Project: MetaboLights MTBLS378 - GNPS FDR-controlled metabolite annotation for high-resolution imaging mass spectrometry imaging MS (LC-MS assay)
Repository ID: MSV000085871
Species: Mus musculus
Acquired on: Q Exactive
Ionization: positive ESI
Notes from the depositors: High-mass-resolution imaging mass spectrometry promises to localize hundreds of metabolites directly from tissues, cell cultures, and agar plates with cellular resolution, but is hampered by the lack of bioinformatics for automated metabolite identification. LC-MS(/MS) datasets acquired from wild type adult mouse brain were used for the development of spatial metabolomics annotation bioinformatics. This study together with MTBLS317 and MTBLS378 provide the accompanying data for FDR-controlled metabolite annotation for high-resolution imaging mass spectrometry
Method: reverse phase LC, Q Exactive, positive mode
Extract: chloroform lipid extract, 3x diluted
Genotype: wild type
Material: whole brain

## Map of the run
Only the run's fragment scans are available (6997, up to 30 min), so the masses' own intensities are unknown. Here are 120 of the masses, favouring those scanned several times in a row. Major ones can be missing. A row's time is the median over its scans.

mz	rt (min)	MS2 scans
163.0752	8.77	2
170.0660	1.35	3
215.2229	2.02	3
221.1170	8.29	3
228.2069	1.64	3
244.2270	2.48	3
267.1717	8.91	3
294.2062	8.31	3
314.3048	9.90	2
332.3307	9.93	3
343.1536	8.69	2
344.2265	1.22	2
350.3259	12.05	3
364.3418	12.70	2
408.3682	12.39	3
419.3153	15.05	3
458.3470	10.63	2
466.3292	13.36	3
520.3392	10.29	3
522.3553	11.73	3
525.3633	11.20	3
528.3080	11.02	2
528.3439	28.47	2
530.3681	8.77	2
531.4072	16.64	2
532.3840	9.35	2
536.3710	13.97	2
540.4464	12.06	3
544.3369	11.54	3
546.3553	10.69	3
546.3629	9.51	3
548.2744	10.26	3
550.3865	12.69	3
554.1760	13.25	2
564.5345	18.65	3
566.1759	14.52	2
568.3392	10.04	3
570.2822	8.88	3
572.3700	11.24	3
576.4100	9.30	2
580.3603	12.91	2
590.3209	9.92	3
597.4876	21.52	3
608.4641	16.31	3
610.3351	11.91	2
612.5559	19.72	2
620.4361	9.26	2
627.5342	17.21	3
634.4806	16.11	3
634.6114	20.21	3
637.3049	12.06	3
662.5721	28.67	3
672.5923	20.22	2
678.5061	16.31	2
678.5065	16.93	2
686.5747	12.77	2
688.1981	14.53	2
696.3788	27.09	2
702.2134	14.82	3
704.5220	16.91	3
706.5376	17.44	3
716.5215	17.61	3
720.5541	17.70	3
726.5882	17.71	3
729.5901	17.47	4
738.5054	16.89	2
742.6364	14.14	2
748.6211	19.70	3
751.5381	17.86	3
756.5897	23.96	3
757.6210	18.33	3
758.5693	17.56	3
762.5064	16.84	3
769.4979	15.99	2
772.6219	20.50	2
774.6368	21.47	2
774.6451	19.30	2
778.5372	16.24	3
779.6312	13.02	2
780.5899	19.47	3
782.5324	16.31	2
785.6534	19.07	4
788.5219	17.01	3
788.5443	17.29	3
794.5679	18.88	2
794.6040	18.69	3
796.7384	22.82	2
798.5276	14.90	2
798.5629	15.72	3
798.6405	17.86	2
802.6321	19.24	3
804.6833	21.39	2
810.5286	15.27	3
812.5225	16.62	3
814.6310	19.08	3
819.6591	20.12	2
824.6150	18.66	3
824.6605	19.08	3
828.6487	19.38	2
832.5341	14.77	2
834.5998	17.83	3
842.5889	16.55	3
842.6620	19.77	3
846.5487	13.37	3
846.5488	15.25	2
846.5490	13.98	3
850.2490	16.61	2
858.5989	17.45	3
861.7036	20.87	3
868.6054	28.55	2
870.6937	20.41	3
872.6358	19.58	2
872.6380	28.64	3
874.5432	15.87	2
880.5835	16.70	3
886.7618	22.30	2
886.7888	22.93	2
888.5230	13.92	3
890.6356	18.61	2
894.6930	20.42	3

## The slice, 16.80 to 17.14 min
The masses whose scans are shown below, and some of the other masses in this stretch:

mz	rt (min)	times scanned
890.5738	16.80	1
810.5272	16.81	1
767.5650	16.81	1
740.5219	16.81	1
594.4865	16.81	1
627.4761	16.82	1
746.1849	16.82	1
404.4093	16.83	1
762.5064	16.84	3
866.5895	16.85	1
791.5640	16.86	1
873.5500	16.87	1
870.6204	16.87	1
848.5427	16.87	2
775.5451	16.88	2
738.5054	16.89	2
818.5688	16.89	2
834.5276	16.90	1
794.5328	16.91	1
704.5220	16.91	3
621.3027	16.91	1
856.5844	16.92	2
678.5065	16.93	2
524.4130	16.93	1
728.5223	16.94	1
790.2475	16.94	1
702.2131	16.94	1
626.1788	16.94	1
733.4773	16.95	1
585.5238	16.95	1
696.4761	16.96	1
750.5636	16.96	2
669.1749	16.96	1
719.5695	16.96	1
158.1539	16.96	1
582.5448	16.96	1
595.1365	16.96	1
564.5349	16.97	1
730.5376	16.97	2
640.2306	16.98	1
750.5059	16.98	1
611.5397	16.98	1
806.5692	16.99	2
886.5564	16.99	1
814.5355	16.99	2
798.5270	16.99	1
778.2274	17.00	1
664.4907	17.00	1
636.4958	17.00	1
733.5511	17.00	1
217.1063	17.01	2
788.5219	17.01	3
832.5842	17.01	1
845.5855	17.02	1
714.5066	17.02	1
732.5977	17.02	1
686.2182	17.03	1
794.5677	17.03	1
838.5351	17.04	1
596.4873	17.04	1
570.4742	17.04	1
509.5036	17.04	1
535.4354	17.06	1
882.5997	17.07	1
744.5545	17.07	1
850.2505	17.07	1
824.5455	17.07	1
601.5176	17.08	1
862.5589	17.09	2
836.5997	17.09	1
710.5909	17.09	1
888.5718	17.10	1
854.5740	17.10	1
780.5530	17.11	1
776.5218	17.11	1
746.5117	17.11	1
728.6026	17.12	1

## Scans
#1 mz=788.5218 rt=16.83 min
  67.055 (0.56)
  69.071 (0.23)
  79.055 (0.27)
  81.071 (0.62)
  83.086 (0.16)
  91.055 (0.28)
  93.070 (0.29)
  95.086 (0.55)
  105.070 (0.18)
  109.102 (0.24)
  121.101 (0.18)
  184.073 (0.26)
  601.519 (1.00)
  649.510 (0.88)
Ion formula C45H75NO8P+; adduct and structure open. Estimated probability 0.99. Likely class: Glycerophospholipids.
Peaks:
649.510 C42H67NO4+•
601.519 C39H69O4+
121.101 C9H13+
109.102 C8H13+
105.070 C8H9+
95.086 C7H11+
93.070 C7H9+
91.055 C7H7+
83.086 C6H11+
81.071 C6H9+
79.055 C6H7+
69.071 C5H9+
67.055 C5H7+

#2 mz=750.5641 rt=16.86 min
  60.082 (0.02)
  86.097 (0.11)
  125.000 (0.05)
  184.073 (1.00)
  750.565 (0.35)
Ion formula C40H81NO9P+; adduct and structure open. Estimated probability 1.00. Likely class: Glycerophospholipids.
Peaks:
750.565 C40H81NO9P+ precursor
125.000 C2H6O4P+
86.097 C5H12N+

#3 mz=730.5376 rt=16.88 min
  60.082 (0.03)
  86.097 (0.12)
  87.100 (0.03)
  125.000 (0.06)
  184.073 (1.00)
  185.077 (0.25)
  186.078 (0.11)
[M+H]+ of PC 32:2, C40H76NO8P (rule-based lipid annotation).
Peaks:
125.000 C2H6O4P+
86.097 C5H12N+

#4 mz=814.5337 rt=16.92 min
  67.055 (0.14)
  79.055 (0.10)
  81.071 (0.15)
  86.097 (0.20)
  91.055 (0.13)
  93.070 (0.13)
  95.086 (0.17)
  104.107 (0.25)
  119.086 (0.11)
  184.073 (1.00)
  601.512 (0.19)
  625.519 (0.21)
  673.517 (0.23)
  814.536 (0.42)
Tentative composition C45H78NNaO8P+. This ion alone may not settle the call. Estimated probability 0.51.
Peaks:
814.536 C45H78NNaO8P+ precursor
119.086 C9H11+
104.107 C5H14NO+
95.086 C7H11+
93.070 C7H9+
91.055 C7H7+
86.097 C5H12N+
81.071 C6H9+
79.055 C6H7+
67.055 C5H7+

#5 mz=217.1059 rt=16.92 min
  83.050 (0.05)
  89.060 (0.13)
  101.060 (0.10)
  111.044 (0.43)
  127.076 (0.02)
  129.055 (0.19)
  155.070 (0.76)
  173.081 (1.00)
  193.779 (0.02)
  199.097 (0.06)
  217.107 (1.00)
Tentatively Lactone G (AA-DEG), O=C1CCCCC(=O)OCCOCCO1 (C10H16O5, [M+H]+). Estimated probability 0.62.
Ranked candidates for C10H16O5 [M+H]+:
Lactone G (AA-DEG), O=C1CCCCC(=O)OCCOCCO1: 62%
something else: 38%
Peaks:
217.107 C10H17O5+ precursor
199.097 C10H15O4+ (H2O lost)
173.081 C8H13O4+ (C2H4O lost)
155.070 C8H11O3+ (C2H6O2 lost)
129.055 C6H9O3+ (C4H8O2 lost)
111.044 C6H7O2+
101.060 C5H9O2+
89.060 C4H9O2+
83.050 C5H7O+

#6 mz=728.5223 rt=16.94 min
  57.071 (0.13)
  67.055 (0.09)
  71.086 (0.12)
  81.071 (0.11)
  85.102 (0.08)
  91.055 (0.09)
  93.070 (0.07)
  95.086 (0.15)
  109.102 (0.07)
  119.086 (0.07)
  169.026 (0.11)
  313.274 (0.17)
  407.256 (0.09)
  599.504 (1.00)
Tentative composition C40H75NO8P+. Estimated probability 0.85.
Peaks:
599.504 C39H67O4+
407.256 C20H40O6P+
313.274 C19H37O3+
169.026 C4H10O5P+
119.086 C9H11+
109.102 C8H13+
95.086 C7H11+
93.070 C7H9+
91.055 C7H7+
85.102 C6H13+
81.071 C6H9+
71.086 C5H11+
67.055 C5H7+
57.071 C4H9+

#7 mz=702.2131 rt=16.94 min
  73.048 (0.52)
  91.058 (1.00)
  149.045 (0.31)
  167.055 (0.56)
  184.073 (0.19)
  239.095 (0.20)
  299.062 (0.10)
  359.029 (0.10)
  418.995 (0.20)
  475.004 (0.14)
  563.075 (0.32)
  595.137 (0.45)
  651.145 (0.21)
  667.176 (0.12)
Reads as siloxane background ion. This scan alone may not settle the call. Estimated probability 0.93.

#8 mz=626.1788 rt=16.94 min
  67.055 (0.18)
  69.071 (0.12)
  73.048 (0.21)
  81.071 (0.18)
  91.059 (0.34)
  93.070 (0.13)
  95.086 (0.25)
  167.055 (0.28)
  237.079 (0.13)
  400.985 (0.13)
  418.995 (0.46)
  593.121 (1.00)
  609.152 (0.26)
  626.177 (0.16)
Small ions: 95.086 C7H11+, 93.070 C7H9+, 81.071 C6H9+, 69.071 C5H9+, 67.055 C5H7+.

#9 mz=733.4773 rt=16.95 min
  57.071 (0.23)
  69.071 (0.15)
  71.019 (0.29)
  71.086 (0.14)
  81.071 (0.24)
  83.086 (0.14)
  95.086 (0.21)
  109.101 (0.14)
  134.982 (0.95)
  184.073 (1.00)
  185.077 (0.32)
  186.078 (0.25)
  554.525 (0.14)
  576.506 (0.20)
Small ions: 109.101 C8H13+, 95.086 C7H11+, 83.086 C6H11+, 81.071 C6H9+, 71.086 C5H11+, 69.071 C5H9+, 57.071 C4H9+.

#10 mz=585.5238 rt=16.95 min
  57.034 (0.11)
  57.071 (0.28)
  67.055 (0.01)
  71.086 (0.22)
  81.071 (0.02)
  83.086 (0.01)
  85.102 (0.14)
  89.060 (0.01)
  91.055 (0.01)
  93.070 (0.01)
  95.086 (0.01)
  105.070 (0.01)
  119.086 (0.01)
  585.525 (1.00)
Small ions: 85.102 C6H13+, 81.071 C6H9+, 71.086 C5H11+, 57.034 C3H5O+.

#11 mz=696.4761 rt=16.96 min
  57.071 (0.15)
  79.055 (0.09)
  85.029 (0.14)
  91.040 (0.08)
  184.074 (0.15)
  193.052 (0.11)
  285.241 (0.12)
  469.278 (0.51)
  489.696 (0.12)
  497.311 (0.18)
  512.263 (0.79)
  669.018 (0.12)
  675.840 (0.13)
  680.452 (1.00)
Small ions: 91.040 C3H7O3+, 79.055 C6H7+, 57.071 C4H9+.

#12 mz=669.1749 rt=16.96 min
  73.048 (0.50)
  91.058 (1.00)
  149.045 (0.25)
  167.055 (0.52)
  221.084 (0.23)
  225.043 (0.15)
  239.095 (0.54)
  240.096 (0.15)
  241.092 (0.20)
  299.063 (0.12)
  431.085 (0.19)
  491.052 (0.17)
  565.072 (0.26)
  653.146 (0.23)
Tentative formulas, best first: C32H33N2O12S+ 0.14.

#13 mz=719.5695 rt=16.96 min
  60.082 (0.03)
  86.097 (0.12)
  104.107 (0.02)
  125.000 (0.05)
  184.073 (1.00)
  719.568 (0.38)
C39H80N2O7P+; most likely C39H79N2O7P as [M+H]+. No structure assigned. Estimated probability 0.87.
Peaks:
719.568 C39H80N2O7P+ precursor
125.000 C2H6O4P+
86.097 C5H12N+

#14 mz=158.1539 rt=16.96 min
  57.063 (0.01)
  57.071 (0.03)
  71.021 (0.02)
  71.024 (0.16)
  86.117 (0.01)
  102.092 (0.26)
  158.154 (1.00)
Mass differences fit C4H8 to 102.092. Small ions: 102.092 C5H12NO+, 57.071 C4H9+.

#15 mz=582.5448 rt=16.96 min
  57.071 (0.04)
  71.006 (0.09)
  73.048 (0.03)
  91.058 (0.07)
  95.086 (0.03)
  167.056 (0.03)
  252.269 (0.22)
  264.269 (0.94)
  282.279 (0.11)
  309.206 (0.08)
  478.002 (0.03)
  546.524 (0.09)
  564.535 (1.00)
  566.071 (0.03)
Ion formula C36H72NO4+; adduct and structure open. Estimated probability 1.00.
Peaks:
546.524 C36H68NO2+ (2 H2O lost)
264.269 C18H34N+
252.269 C17H34N+
57.071 C4H9+

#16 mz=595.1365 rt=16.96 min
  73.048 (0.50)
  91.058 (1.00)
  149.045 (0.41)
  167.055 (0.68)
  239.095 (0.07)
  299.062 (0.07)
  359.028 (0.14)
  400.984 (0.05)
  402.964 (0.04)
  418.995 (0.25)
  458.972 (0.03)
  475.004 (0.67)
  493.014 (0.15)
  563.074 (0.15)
Reads as siloxane background ion. Estimated probability 0.95.

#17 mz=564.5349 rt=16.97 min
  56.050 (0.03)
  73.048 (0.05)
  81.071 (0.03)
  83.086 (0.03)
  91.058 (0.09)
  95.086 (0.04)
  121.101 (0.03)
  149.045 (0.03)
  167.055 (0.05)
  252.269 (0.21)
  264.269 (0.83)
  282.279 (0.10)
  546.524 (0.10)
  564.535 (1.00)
[M+H]+ of Cer 18:1;O2/18:1, C36H69NO3 (rule-based lipid annotation). Double-bond positions are not determined.
Peaks:
564.535 C36H70NO3+ precursor
282.279 C18H36NO+
264.269 C18H34N+
252.269 C17H34N+
95.086 C7H11+

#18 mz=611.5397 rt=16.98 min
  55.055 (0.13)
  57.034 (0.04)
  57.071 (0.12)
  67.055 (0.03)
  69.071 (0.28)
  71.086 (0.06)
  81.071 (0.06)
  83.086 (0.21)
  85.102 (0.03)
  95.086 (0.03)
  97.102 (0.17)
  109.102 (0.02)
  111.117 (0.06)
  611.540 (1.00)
Tentative formulas, best first: C41H71O3+ 0.83. The first would be C41H70O3 as [M+H]+. If C41H71O3+: assigned product ions: 111.117 C8H15+, 109.102 C8H13+, 97.102 C7H13+, 95.086 C7H11+, 85.102 C6H13+, 83.086 C6H11+, 81.071 C6H9+, 71.086 C5H11+, 69.071 C5H9+, 67.055 C5H7+, 57.071 C4H9+, 57.034 C3H5O+, 55.055 C4H7+.

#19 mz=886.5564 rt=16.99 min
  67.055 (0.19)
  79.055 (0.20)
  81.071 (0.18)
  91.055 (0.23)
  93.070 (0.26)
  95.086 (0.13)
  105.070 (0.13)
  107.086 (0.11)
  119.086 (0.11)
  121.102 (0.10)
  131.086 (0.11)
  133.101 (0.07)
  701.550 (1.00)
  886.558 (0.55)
Tentative composition C48H82NNaO10P+. This ion alone may not settle the call. Estimated probability 0.89.
Peaks:
886.558 C48H82NNaO10P+ precursor
133.101 C10H13+
131.086 C10H11+
121.102 C9H13+
119.086 C9H11+
107.086 C8H11+
105.070 C8H9+
95.086 C7H11+
93.070 C7H9+
91.055 C7H7+
81.071 C6H9+
79.055 C6H7+
67.055 C5H7+

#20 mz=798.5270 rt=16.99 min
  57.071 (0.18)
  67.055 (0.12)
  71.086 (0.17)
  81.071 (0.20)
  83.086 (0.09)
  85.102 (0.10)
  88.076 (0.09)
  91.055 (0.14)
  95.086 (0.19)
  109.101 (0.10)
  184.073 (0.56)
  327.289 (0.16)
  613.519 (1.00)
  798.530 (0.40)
PS 37:4, C43H76NO10P, [M+H]+; phosphatidylserine by its class-specific fragments. Only the total of carbons and double bonds is known.
Peaks:
798.530 C43H77NO10P+ precursor
109.101 C8H13+
95.086 C7H11+
91.055 C7H7+
88.076 C4H10NO+
85.102 C6H13+
83.086 C6H11+
81.071 C6H9+
71.086 C5H11+
67.055 C5H7+
57.071 C4H9+

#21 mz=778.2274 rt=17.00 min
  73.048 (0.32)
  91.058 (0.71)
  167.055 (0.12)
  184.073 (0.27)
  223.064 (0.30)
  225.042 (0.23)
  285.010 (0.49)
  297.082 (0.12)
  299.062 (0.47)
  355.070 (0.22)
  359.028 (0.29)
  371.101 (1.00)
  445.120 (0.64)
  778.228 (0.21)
Reads as siloxane background ion. Estimated probability 0.95.

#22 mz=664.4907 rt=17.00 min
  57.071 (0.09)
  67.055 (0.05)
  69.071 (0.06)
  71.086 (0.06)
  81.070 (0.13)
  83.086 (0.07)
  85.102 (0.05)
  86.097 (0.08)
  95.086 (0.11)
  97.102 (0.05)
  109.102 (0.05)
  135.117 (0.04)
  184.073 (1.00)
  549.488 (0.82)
Lipid: PC 27:0 (C35H70NO8P, [M+H]+).
Peaks:
135.117 C10H15+
109.102 C8H13+
97.102 C7H13+
95.086 C7H11+
86.097 C5H12N+
85.102 C6H13+
83.086 C6H11+
81.070 C6H9+
71.086 C5H11+
69.071 C5H9+
67.055 C5H7+
57.071 C4H9+

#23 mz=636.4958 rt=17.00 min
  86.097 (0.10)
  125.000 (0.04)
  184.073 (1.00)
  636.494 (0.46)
C34H71NO7P+; most likely C34H70NO7P as [M+H]+. No structure assigned. Estimated probability 1.00. Likely class: Glycerophospholipids.
Peaks:
636.494 C34H71NO7P+ precursor
125.000 C2H6O4P+
86.097 C5H12N+

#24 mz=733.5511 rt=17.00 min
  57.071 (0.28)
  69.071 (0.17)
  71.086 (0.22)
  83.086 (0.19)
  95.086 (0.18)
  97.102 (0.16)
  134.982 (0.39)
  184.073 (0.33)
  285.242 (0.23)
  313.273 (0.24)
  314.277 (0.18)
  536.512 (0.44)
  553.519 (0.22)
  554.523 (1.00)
Small ions: 97.102 C7H13+, 95.086 C7H11+, 83.086 C6H11+, 71.086 C5H11+, 69.071 C5H9+.

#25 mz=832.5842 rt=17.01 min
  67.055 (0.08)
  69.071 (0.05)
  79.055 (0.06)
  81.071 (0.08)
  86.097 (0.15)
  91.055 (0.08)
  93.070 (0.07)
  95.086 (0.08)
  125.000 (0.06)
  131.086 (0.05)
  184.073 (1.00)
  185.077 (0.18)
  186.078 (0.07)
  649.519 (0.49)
[M+H]+ of PC 40:7, C48H82NO8P (rule-based lipid annotation). Only the total of carbons and double bonds is known.
Peaks:
131.086 C10H11+
125.000 C2H6O4P+
95.086 C7H11+
93.070 C7H9+
91.055 C7H7+
86.097 C5H12N+
81.071 C6H9+
79.055 C6H7+
69.071 C5H9+
67.055 C5H7+

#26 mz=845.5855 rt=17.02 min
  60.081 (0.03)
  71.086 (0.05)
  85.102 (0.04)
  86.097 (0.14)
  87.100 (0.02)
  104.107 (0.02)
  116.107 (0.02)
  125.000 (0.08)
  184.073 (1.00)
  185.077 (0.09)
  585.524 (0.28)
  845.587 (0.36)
Small ions: 86.097 C5H12N+, 71.086 C5H11+.

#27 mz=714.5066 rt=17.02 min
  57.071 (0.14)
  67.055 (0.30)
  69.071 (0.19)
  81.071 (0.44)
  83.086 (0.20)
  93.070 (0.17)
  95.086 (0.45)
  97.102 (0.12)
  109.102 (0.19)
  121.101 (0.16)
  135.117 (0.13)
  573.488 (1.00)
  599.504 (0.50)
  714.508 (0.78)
Ion formula C39H73NO8P+; adduct and structure open. Estimated probability 1.00. Likely class: Glycerophospholipids.
Peaks:
714.508 C39H73NO8P+ precursor
573.488 C37H65O4+
135.117 C10H15+
121.101 C9H13+
109.102 C8H13+
97.102 C7H13+
95.086 C7H11+
93.070 C7H9+
83.086 C6H11+
81.071 C6H9+
69.071 C5H9+
67.055 C5H7+
57.071 C4H9+

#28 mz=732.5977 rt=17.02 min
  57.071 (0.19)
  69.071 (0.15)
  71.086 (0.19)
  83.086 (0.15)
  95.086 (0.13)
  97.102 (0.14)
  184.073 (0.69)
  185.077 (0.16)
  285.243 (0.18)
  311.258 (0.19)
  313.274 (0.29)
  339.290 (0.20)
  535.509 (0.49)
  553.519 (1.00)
Small ions: 97.102 C7H13+, 95.086 C7H11+, 83.086 C6H11+, 71.086 C5H11+, 69.071 C5H9+, 57.071 C4H9+.

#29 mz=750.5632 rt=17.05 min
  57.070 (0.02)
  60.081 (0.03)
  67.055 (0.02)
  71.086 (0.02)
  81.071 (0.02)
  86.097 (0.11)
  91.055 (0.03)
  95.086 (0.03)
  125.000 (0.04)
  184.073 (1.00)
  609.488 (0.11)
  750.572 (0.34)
Ion formula C40H81NO9P+; adduct and structure open. Estimated probability 1.00. Likely class: Glycerophospholipids.
Peaks:
750.572 C40H81NO9P+ precursor
609.488 C33H70O7P+
125.000 C2H6O4P+
86.097 C5H12N+

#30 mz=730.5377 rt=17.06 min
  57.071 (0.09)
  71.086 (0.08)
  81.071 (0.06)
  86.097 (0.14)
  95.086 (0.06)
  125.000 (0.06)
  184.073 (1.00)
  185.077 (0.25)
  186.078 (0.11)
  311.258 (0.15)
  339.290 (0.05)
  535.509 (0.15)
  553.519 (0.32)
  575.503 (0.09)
Lipid: PC 32:2 (C40H76NO8P, [M+H]+). Sum composition; the individual chains are not resolved.
Peaks:
575.503 C37H67O4+
553.519 C35H69O4+
535.509 C35H67O3+
339.290 C21H39O3+
311.258 C19H35O3+
125.000 C2H6O4P+
95.086 C7H11+
86.097 C5H12N+
81.071 C6H9+
71.086 C5H11+
57.071 C4H9+

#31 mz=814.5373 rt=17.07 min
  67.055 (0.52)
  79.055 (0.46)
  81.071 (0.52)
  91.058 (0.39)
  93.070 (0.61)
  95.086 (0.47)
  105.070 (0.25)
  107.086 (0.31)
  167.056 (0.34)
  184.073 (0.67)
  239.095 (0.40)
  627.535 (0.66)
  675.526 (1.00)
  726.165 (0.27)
Small ions: 107.086 C8H11+, 105.070 C8H9+, 95.086 C7H11+, 93.070 C7H9+, 81.071 C6H9+, 79.055 C6H7+, 67.055 C5H7+.

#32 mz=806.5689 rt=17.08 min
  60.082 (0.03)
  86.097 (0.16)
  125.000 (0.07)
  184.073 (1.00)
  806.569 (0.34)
Fragments are those of a phosphatidylcholine. Mass fits PC 38:6, C46H80NO8P, as [M+H]+.
Peaks:
806.569 C46H81NO8P+ precursor
125.000 C2H6O4P+
86.097 C5H12N+

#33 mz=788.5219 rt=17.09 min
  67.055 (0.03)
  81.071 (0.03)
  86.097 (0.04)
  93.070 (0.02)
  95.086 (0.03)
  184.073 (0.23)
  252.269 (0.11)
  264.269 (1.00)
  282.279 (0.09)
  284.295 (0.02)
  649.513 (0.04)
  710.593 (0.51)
[M+H-H2O]+ of C45H76NO9P; a weak lead is Phosphatidylserine 18, CCCC=CCC=CCC=CCC=CCC=CCCC(=O)OC(COC(=O)CCC=CCCCCCCCCCCCCC)COP(=O)(O)OCC(N)C(C)=O or something close to it. Estimated probability 0.55.
Peaks:
264.269 C18H34N+
252.269 C17H34N+

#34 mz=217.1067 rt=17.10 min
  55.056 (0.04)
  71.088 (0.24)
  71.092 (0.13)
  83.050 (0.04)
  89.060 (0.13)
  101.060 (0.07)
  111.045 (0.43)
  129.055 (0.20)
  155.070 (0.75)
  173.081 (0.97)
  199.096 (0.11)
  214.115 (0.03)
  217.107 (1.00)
Tentatively Lactone G (AA-DEG), O=C1CCCCC(=O)OCCOCCO1 (C10H16O5, [M+H]+). This scan alone may not settle the call. Estimated probability 0.57.
Ranked candidates for C10H16O5 [M+H]+:
Lactone G (AA-DEG), O=C1CCCCC(=O)OCCOCCO1: 57%
something else: 43%
Peaks:
217.107 C10H17O5+ precursor
173.081 C8H13O4+ (C2H4O lost)
155.070 C8H11O3+ (C2H6O2 lost)
129.055 C6H9O3+ (C4H8O2 lost)
111.045 C6H7O2+
101.060 C5H9O2+
89.060 C4H9O2+
83.050 C5H7O+

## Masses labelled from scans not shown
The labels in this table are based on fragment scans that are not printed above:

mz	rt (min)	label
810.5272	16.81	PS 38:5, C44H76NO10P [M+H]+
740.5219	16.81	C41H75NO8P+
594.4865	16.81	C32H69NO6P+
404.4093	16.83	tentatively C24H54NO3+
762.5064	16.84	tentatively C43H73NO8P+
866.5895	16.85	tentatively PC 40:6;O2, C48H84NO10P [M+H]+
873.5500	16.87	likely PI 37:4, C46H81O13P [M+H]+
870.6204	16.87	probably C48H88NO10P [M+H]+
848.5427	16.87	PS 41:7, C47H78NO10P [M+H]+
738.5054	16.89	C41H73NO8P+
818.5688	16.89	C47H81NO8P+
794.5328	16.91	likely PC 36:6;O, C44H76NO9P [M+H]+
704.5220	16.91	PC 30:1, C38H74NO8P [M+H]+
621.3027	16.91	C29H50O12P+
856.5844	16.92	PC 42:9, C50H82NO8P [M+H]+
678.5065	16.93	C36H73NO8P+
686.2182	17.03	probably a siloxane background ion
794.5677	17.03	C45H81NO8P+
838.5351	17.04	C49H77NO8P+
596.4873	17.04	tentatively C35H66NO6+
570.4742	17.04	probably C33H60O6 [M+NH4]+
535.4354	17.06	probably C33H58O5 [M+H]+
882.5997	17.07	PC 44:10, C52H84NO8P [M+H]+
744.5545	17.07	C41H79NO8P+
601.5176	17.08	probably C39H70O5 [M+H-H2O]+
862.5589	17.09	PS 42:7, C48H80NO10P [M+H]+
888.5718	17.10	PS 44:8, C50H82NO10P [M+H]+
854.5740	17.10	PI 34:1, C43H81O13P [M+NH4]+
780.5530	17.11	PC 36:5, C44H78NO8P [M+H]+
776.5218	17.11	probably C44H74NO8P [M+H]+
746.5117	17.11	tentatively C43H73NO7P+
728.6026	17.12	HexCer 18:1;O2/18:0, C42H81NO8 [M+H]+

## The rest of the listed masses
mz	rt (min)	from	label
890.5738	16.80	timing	probably [M+NH4]+ of the molecule that gives 873.5500 (likely PI 37:4)
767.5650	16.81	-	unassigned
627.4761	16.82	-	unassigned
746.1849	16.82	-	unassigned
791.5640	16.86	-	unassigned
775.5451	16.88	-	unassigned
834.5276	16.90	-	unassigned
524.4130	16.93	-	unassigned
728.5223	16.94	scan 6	tentatively C40H75NO8P+
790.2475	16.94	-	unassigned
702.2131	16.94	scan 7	probably a siloxane background ion
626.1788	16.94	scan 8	unassigned
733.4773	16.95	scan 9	unassigned
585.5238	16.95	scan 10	unassigned
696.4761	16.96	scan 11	unassigned
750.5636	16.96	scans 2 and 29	C40H81NO9P+
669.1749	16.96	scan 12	unassigned
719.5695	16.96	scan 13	probably C39H79N2O7P [M+H]+
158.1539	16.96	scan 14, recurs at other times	unassigned (perhaps background, or a peak's tail)
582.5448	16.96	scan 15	C36H72NO4+
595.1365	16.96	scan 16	probably a siloxane background ion
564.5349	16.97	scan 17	Cer 18:1;O2/18:1, C36H69NO3 [M+H]+
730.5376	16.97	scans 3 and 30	PC 32:2, C40H76NO8P [M+H]+
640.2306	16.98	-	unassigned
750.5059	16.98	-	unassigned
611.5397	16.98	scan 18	unassigned
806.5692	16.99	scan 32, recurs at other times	PC 38:6, C46H80NO8P [M+H]+ (perhaps background, or a peak's tail)
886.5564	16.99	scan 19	tentatively C48H82NNaO10P+
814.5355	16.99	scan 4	tentatively C45H78NNaO8P+
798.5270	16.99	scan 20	PS 37:4, C43H76NO10P [M+H]+
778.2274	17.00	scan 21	probably a siloxane background ion
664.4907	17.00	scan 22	PC 27:0, C35H70NO8P [M+H]+
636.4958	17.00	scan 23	probably C34H70NO7P [M+H]+
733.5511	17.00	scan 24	unassigned
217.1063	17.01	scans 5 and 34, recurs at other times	tentatively Lactone G (AA-DEG), C10H16O5 [M+H]+, usually a lab contaminant (perhaps background, or a peak's tail)
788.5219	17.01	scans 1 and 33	tentatively Phosphatidylserine 18 or an isomer, C45H76NO9P [M+H-H2O]+
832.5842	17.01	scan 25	PC 40:7, C48H82NO8P [M+H]+
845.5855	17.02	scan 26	unassigned
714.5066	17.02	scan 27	C39H73NO8P+
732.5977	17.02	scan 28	unassigned
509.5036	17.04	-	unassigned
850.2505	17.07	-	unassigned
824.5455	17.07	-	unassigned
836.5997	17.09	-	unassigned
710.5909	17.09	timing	probably [M+H-H2O]+ of the molecule that gives 728.6026 (HexCer 18:1;O2/18:0)

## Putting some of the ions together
- At 16.87 min, 2 masses probably come from one molecule, likely PI 37:4 (C46H81O13P): 873.5500 [M+H]+ and 890.5738 [M+NH4]+.
- At 17.12 min, 2 masses probably come from one molecule, HexCer 18:1;O2/18:0 (C42H81NO8): 728.6026 [M+H]+ and 710.5909 [M+H-H2O]+.